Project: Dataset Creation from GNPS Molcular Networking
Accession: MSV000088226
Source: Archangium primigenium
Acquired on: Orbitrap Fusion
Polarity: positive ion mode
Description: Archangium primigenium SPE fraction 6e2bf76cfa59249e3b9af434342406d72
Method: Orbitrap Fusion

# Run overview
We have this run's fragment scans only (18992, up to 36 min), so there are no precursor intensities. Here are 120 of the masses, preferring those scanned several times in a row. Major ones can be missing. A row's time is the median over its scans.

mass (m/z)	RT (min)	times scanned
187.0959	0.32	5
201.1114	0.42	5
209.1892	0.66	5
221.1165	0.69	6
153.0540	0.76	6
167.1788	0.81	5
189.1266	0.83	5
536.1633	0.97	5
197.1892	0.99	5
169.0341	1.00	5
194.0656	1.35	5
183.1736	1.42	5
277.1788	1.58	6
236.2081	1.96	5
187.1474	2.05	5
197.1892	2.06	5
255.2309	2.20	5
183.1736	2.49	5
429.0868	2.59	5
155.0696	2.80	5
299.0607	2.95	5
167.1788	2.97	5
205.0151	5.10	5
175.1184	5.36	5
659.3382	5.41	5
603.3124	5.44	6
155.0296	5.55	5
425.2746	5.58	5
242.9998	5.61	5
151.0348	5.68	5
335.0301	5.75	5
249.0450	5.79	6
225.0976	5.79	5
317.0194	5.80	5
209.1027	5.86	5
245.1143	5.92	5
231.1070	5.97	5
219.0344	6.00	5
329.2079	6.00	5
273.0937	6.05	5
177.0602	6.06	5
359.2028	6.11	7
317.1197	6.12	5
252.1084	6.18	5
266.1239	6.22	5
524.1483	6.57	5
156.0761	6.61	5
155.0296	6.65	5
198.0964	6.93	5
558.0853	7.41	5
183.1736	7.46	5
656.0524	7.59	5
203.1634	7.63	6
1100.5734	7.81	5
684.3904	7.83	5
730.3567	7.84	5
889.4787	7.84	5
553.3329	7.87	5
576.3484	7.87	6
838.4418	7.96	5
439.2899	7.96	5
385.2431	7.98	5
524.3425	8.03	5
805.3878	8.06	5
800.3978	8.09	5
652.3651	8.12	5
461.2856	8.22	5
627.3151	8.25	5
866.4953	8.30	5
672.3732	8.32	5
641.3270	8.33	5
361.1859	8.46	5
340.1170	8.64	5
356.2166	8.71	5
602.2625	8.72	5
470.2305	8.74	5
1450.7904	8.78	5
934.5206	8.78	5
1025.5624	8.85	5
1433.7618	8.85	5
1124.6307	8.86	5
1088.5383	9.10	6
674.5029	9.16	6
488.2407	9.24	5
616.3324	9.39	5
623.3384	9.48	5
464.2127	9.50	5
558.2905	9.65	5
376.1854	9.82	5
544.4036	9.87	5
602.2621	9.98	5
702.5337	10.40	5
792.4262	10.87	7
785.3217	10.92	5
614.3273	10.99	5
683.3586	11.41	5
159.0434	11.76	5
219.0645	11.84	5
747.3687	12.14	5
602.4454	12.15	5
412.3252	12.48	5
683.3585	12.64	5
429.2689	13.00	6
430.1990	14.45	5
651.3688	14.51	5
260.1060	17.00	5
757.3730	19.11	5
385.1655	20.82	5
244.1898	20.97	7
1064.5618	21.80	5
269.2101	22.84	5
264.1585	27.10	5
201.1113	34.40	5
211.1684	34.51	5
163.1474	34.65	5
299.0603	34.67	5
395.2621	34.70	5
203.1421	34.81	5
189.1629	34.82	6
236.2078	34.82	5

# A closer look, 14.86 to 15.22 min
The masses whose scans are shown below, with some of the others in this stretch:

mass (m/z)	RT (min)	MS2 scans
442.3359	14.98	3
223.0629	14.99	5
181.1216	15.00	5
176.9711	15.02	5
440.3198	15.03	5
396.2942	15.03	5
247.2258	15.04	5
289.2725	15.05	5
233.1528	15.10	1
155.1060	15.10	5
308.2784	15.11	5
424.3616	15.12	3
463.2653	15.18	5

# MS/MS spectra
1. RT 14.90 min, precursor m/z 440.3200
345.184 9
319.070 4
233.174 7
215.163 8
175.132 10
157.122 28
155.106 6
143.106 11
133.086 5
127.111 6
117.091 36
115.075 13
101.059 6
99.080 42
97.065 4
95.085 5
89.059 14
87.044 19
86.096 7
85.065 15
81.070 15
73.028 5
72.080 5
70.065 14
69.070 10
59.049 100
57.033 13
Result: Ion formula probably C21H46NO8+. The call may need more than this one scan.
Peak formulas, by exact mass:
57.033 C3H5O+
59.049 C3H7O+
69.070 C5H9+
73.028 C3H5O2+
81.070 C6H9+
85.065 C5H9O+
87.044 C4H7O2+
89.059 C4H9O2+
95.085 C7H11+
99.080 C6H11O+
101.059 C5H9O2+
115.075 C6H11O2+
117.091 C6H13O2+
127.111 C8H15O+
133.086 C6H13O3+
143.106 C8H15O2+
155.106 C9H15O2+
157.122 C9H17O2+
175.132 C9H19O3+
215.163 C12H23O3+
233.174 C12H25O4+
Ranked candidates for C21H42O8 [M+NH4]+:
CCCCCCCCCOCCOCCOCCOCCOCCOCC(=O)O: 0.23
something else: 0.77

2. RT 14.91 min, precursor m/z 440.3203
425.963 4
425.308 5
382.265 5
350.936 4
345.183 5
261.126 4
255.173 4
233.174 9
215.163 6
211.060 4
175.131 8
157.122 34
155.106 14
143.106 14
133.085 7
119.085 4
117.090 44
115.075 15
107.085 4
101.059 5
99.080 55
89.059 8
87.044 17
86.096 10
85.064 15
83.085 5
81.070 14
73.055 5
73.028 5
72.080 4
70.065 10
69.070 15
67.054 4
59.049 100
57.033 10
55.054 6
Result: Ion formula probably C21H46NO8+. The call may need more than this one scan.
Peak formulas, by exact mass:
55.054 C4H7+
57.033 C3H5O+
59.049 C3H7O+
69.070 C5H9+
73.028 C3H5O2+
81.070 C6H9+
83.085 C6H11+
85.064 C5H9O+
87.044 C4H7O2+
89.059 C4H9O2+
99.080 C6H11O+
101.059 C5H9O2+
107.085 C8H11+
115.075 C6H11O2+
117.090 C6H13O2+
119.085 C9H11+
133.085 C6H13O3+
143.106 C8H15O2+
155.106 C9H15O2+
157.122 C9H17O2+
215.163 C12H23O3+
233.174 C12H25O4+

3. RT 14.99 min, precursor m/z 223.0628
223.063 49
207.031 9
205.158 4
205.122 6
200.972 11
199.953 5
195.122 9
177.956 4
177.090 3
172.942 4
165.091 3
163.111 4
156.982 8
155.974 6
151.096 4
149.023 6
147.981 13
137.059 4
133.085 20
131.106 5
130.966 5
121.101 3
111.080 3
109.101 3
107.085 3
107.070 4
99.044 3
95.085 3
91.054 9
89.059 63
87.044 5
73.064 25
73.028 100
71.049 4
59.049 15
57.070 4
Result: Fragments with one fitting formula: 133.085 C6H13O3+, 131.106 C7H15O2+, 91.054 C7H7+, 89.059 C4H9O2+, 73.064 C4H9O+, 73.028 C3H5O2+, 59.049 C3H7O+. No confident formula. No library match.

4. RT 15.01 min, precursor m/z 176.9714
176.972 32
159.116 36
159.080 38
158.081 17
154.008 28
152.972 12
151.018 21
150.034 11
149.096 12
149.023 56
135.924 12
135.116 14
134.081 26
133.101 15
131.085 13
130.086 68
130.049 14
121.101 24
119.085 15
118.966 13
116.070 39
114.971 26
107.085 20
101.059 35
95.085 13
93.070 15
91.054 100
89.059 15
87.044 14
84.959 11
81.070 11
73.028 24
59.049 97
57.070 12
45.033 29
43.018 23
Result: No confident formula. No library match.

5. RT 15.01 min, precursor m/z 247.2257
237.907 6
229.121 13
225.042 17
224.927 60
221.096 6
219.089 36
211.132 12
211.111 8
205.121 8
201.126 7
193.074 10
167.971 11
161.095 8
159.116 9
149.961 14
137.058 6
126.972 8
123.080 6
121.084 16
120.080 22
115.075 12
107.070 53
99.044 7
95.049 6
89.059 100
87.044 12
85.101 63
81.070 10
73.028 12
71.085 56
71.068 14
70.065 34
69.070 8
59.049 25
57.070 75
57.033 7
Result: Fragments with one fitting formula: 107.070 C4H11O3+, 89.059 C4H9O2+, 85.101 C6H13+, 71.085 C5H11+, 59.049 C3H7O+, 57.070 C4H9+. No confident formula. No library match.

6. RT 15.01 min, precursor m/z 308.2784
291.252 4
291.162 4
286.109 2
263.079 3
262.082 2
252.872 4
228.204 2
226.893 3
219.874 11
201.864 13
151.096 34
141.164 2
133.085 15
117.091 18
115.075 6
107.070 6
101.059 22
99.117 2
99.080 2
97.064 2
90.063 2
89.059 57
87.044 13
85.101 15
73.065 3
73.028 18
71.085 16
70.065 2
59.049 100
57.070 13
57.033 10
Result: Tentatively 2-[2-(2-decoxyethoxy)ethoxy]ethanol, CCCCCCCCCCOCCOCCOCCO or a related isomer (C16H34O4, [M+NH4]+). Class: Organooxygen compounds.
Peak formulas, by exact mass:
57.033 C3H5O+
57.070 C4H9+
59.049 C3H7O+
71.085 C5H11+
73.028 C3H5O2+
85.101 C6H13+
87.044 C4H7O2+
101.059 C5H9O2+
107.070 C4H11O3+
115.075 C6H11O2+
117.091 C6H13O2+
151.096 C6H15O4+
Ranked candidates for C16H34O4 [M+NH4]+:
2-[2-(2-decoxyethoxy)ethoxy]ethanol, CCCCCCCCCCOCCOCCOCCO: 0.14
something else: 0.86

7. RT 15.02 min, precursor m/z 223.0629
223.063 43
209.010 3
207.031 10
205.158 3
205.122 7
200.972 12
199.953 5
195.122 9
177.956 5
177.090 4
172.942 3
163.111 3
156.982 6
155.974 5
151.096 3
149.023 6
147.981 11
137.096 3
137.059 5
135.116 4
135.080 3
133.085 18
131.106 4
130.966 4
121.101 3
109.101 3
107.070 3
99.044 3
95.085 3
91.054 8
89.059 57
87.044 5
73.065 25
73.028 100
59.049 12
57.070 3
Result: Fragments with one fitting formula: 133.085 C6H13O3+, 91.054 C7H7+, 89.059 C4H9O2+, 73.065 C4H9O+, 73.028 C3H5O2+, 59.049 C3H7O+. No confident formula. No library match.

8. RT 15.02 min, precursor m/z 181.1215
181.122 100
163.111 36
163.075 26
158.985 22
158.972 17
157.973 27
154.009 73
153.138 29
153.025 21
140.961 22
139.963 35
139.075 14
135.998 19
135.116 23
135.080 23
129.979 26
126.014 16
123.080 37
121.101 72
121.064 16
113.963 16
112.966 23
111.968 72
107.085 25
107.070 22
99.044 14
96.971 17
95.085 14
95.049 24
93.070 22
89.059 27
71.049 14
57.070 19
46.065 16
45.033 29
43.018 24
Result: C11H17O2+; most likely C11H16O2 as [M+H]+. No structure assigned.

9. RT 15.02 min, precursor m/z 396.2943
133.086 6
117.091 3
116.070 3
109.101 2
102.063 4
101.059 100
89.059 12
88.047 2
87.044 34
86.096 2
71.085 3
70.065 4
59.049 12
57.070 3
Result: C19H42NO7+; most likely C19H38O7 as [M+NH4]+. No structure assigned.
Peak formulas, by exact mass:
59.049 C3H7O+
87.044 C4H7O2+
89.059 C4H9O2+
101.059 C5H9O2+
133.086 C6H13O3+

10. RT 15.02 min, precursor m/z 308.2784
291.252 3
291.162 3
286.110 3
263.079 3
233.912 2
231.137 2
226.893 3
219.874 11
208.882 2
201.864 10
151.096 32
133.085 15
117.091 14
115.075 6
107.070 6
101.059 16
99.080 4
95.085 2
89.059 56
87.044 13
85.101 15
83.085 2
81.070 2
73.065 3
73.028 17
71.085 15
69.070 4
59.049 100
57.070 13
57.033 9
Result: Tentatively 2-[2-(2-decoxyethoxy)ethoxy]ethanol, CCCCCCCCCCOCCOCCOCCO or a related isomer (C16H34O4, [M+NH4]+). Class: Organooxygen compounds.
Peak formulas, by exact mass:
57.033 C3H5O+
57.070 C4H9+
59.049 C3H7O+
69.070 C5H9+
71.085 C5H11+
73.028 C3H5O2+
85.101 C6H13+
87.044 C4H7O2+
101.059 C5H9O2+
107.070 C4H11O3+
115.075 C6H11O2+
117.091 C6H13O2+
151.096 C6H15O4+
Ranked candidates for C16H34O4 [M+NH4]+:
2-[2-(2-decoxyethoxy)ethoxy]ethanol, CCCCCCCCCCOCCOCCOCCO: 0.14
something else: 0.86

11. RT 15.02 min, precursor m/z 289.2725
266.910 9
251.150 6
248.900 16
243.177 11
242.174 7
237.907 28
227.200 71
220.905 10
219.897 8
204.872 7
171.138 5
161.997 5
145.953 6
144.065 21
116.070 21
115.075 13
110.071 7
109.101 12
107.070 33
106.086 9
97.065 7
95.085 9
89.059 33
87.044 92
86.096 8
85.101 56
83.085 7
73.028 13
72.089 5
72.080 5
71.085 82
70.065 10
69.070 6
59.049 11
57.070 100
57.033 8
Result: Fragments with one fitting formula: 107.070 C4H11O3+, 89.059 C4H9O2+, 87.044 C4H7O2+, 86.096 C5H12N+, 85.101 C6H13+, 83.085 C6H11+, 73.028 C3H5O2+, 71.085 C5H11+, 70.065 C4H8N+, 69.070 C5H9+, 59.049 C3H7O+, 57.070 C4H9+, 57.033 C3H5O+. No confident formula. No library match.

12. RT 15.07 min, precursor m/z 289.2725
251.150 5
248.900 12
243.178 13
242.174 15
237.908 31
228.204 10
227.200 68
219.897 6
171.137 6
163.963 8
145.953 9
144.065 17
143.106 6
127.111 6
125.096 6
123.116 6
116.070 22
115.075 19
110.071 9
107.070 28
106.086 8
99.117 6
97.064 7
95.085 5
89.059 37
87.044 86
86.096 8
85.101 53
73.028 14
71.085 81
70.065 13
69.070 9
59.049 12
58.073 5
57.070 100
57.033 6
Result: Fragments with one fitting formula: 107.070 C4H11O3+, 99.117 C7H15+, 89.059 C4H9O2+, 87.044 C4H7O2+, 86.096 C5H12N+, 85.101 C6H13+, 73.028 C3H5O2+, 71.085 C5H11+, 70.065 C4H8N+, 69.070 C5H9+, 59.049 C3H7O+, 57.070 C4H9+, 57.033 C3H5O+. No confident formula. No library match.

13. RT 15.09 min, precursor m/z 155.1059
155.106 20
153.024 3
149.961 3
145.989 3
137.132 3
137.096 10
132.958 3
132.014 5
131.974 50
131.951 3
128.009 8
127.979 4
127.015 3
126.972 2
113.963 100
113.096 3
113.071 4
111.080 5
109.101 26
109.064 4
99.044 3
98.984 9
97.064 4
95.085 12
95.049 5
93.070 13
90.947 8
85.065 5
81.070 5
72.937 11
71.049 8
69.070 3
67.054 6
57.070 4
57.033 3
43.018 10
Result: C9H15O2+; most likely C9H14O2 as [M+H]+. No structure assigned. Some main peaks are unassigned, so the spectrum may be mixed.

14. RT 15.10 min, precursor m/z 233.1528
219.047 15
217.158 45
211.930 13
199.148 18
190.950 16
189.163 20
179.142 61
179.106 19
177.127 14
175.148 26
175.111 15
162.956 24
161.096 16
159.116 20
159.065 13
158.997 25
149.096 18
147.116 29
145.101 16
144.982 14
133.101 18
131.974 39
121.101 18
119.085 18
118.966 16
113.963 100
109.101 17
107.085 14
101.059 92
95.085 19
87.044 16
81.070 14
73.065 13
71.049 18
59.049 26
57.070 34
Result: The ion is C15H21O2+.
Peak formulas, by exact mass:
57.070 C4H9+
59.049 C3H7O+
71.049 C4H7O+
73.065 C4H9O+
81.070 C6H9+
87.044 C4H7O2+
95.085 C7H11+
101.059 C5H9O2+
107.085 C8H11+
109.101 C8H13+
119.085 C9H11+
121.101 C9H13+
133.101 C10H13+
145.101 C11H13+
147.116 C11H15+
149.096 C10H13O+
159.116 C12H15+
161.096 C11H13O+
175.111 C12H15O+
175.148 C13H19+
177.127 C12H17O+
179.106 C11H15O2+
179.142 C12H19O+
189.163 C14H21+

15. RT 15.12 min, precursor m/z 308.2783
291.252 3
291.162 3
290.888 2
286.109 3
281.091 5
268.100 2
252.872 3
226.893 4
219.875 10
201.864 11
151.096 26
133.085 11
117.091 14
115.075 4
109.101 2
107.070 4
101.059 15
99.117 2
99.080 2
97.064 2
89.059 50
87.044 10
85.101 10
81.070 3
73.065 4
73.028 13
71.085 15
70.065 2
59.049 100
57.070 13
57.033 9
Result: Tentatively 2-[2-(2-decoxyethoxy)ethoxy]ethanol, CCCCCCCCCCOCCOCCOCCO or a related isomer (C16H34O4, [M+NH4]+). Class: Organooxygen compounds.
Peak formulas, by exact mass:
57.033 C3H5O+
57.070 C4H9+
59.049 C3H7O+
71.085 C5H11+
73.028 C3H5O2+
85.101 C6H13+
87.044 C4H7O2+
101.059 C5H9O2+
107.070 C4H11O3+
115.075 C6H11O2+
117.091 C6H13O2+
151.096 C6H15O4+
Ranked candidates for C16H34O4 [M+NH4]+:
2-[2-(2-decoxyethoxy)ethoxy]ethanol, CCCCCCCCCCOCCOCCOCCO: 0.14
something else: 0.86

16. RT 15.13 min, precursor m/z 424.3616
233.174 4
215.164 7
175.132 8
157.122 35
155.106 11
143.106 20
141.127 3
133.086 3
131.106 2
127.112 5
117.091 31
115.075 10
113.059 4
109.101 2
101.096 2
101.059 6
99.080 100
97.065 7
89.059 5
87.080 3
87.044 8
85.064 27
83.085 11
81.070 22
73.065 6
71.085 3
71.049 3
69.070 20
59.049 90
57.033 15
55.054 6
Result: C22H50NO6+; most likely C22H46O6 as [M+NH4]+. No structure assigned.
Peak formulas, by exact mass:
55.054 C4H7+
57.033 C3H5O+
59.049 C3H7O+
69.070 C5H9+
73.065 C4H9O+
81.070 C6H9+
83.085 C6H11+
85.064 C5H9O+
87.044 C4H7O2+
97.065 C6H9O+
99.080 C6H11O+
101.059 C5H9O2+
113.059 C6H9O2+
115.075 C6H11O2+
117.091 C6H13O2+
127.112 C8H15O+
143.106 C8H15O2+
155.106 C9H15O2+
157.122 C9H17O2+
175.132 C9H19O3+
215.164 C12H23O3+

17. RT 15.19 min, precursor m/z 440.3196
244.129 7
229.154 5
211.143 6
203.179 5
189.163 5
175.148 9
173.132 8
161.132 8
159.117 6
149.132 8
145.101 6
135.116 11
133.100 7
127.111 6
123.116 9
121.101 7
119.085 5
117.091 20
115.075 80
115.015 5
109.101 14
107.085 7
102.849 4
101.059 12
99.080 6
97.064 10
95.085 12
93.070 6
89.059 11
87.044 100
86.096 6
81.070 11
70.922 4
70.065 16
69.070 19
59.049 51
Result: Candidate ion formulas, none certain: C21H46NO8+, score 0.59. Assuming C21H46NO8+: peaks explained: 203.179 C15H23+, 189.163 C14H21+, 175.148 C13H19+, 173.132 C13H17+, 161.132 C12H17+, 159.117 C12H15+, 149.132 C11H17+, 145.101 C11H13+, 135.116 C10H15+, 133.100 C10H13+, 127.111 C8H15O+, 123.116 C9H15+, 121.101 C9H13+, 119.085 C9H11+, 117.091 C6H13O2+, 115.075 C6H11O2+, 109.101 C8H13+, 107.085 C8H11+, 101.059 C5H9O2+, 99.080 C6H11O+, 97.064 C6H9O+, 95.085 C7H11+, 93.070 C7H9+, 89.059 C4H9O2+, 87.044 C4H7O2+, 81.070 C6H9+, 69.070 C5H9+, 59.049 C3H7O+. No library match.

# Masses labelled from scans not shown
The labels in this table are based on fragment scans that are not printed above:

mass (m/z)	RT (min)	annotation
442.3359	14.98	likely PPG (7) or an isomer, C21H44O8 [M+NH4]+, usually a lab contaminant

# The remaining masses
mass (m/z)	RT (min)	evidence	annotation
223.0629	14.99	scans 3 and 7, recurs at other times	unknown (perhaps background, or a peak's tail)
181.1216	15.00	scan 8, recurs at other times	probably C11H16O2 [M+H]+ (perhaps background, or a peak's tail)
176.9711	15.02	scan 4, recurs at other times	unknown (perhaps background, or a peak's tail)
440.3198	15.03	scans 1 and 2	tentatively C21H46NO8+
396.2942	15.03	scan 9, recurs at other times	probably C19H38O7 [M+NH4]+ (perhaps background, or a peak's tail)
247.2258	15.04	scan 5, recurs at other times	unknown (perhaps background, or a peak's tail)
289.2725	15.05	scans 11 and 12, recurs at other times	unknown (perhaps background, or a peak's tail)
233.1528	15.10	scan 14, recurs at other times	C15H21O2+ (perhaps background, or a peak's tail)
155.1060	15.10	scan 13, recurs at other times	probably C9H14O2 [M+H]+ (the spectrum may be mixed) (perhaps background, or a peak's tail)
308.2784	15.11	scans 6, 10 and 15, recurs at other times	tentatively 2-[2-(2-decoxyethoxy)ethoxy]ethanol or an isomer, C16H34O4 [M+NH4]+, usually a lab contaminant (perhaps background, or a peak's tail)
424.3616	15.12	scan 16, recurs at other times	probably C22H46O6 [M+NH4]+ (perhaps background, or a peak's tail)
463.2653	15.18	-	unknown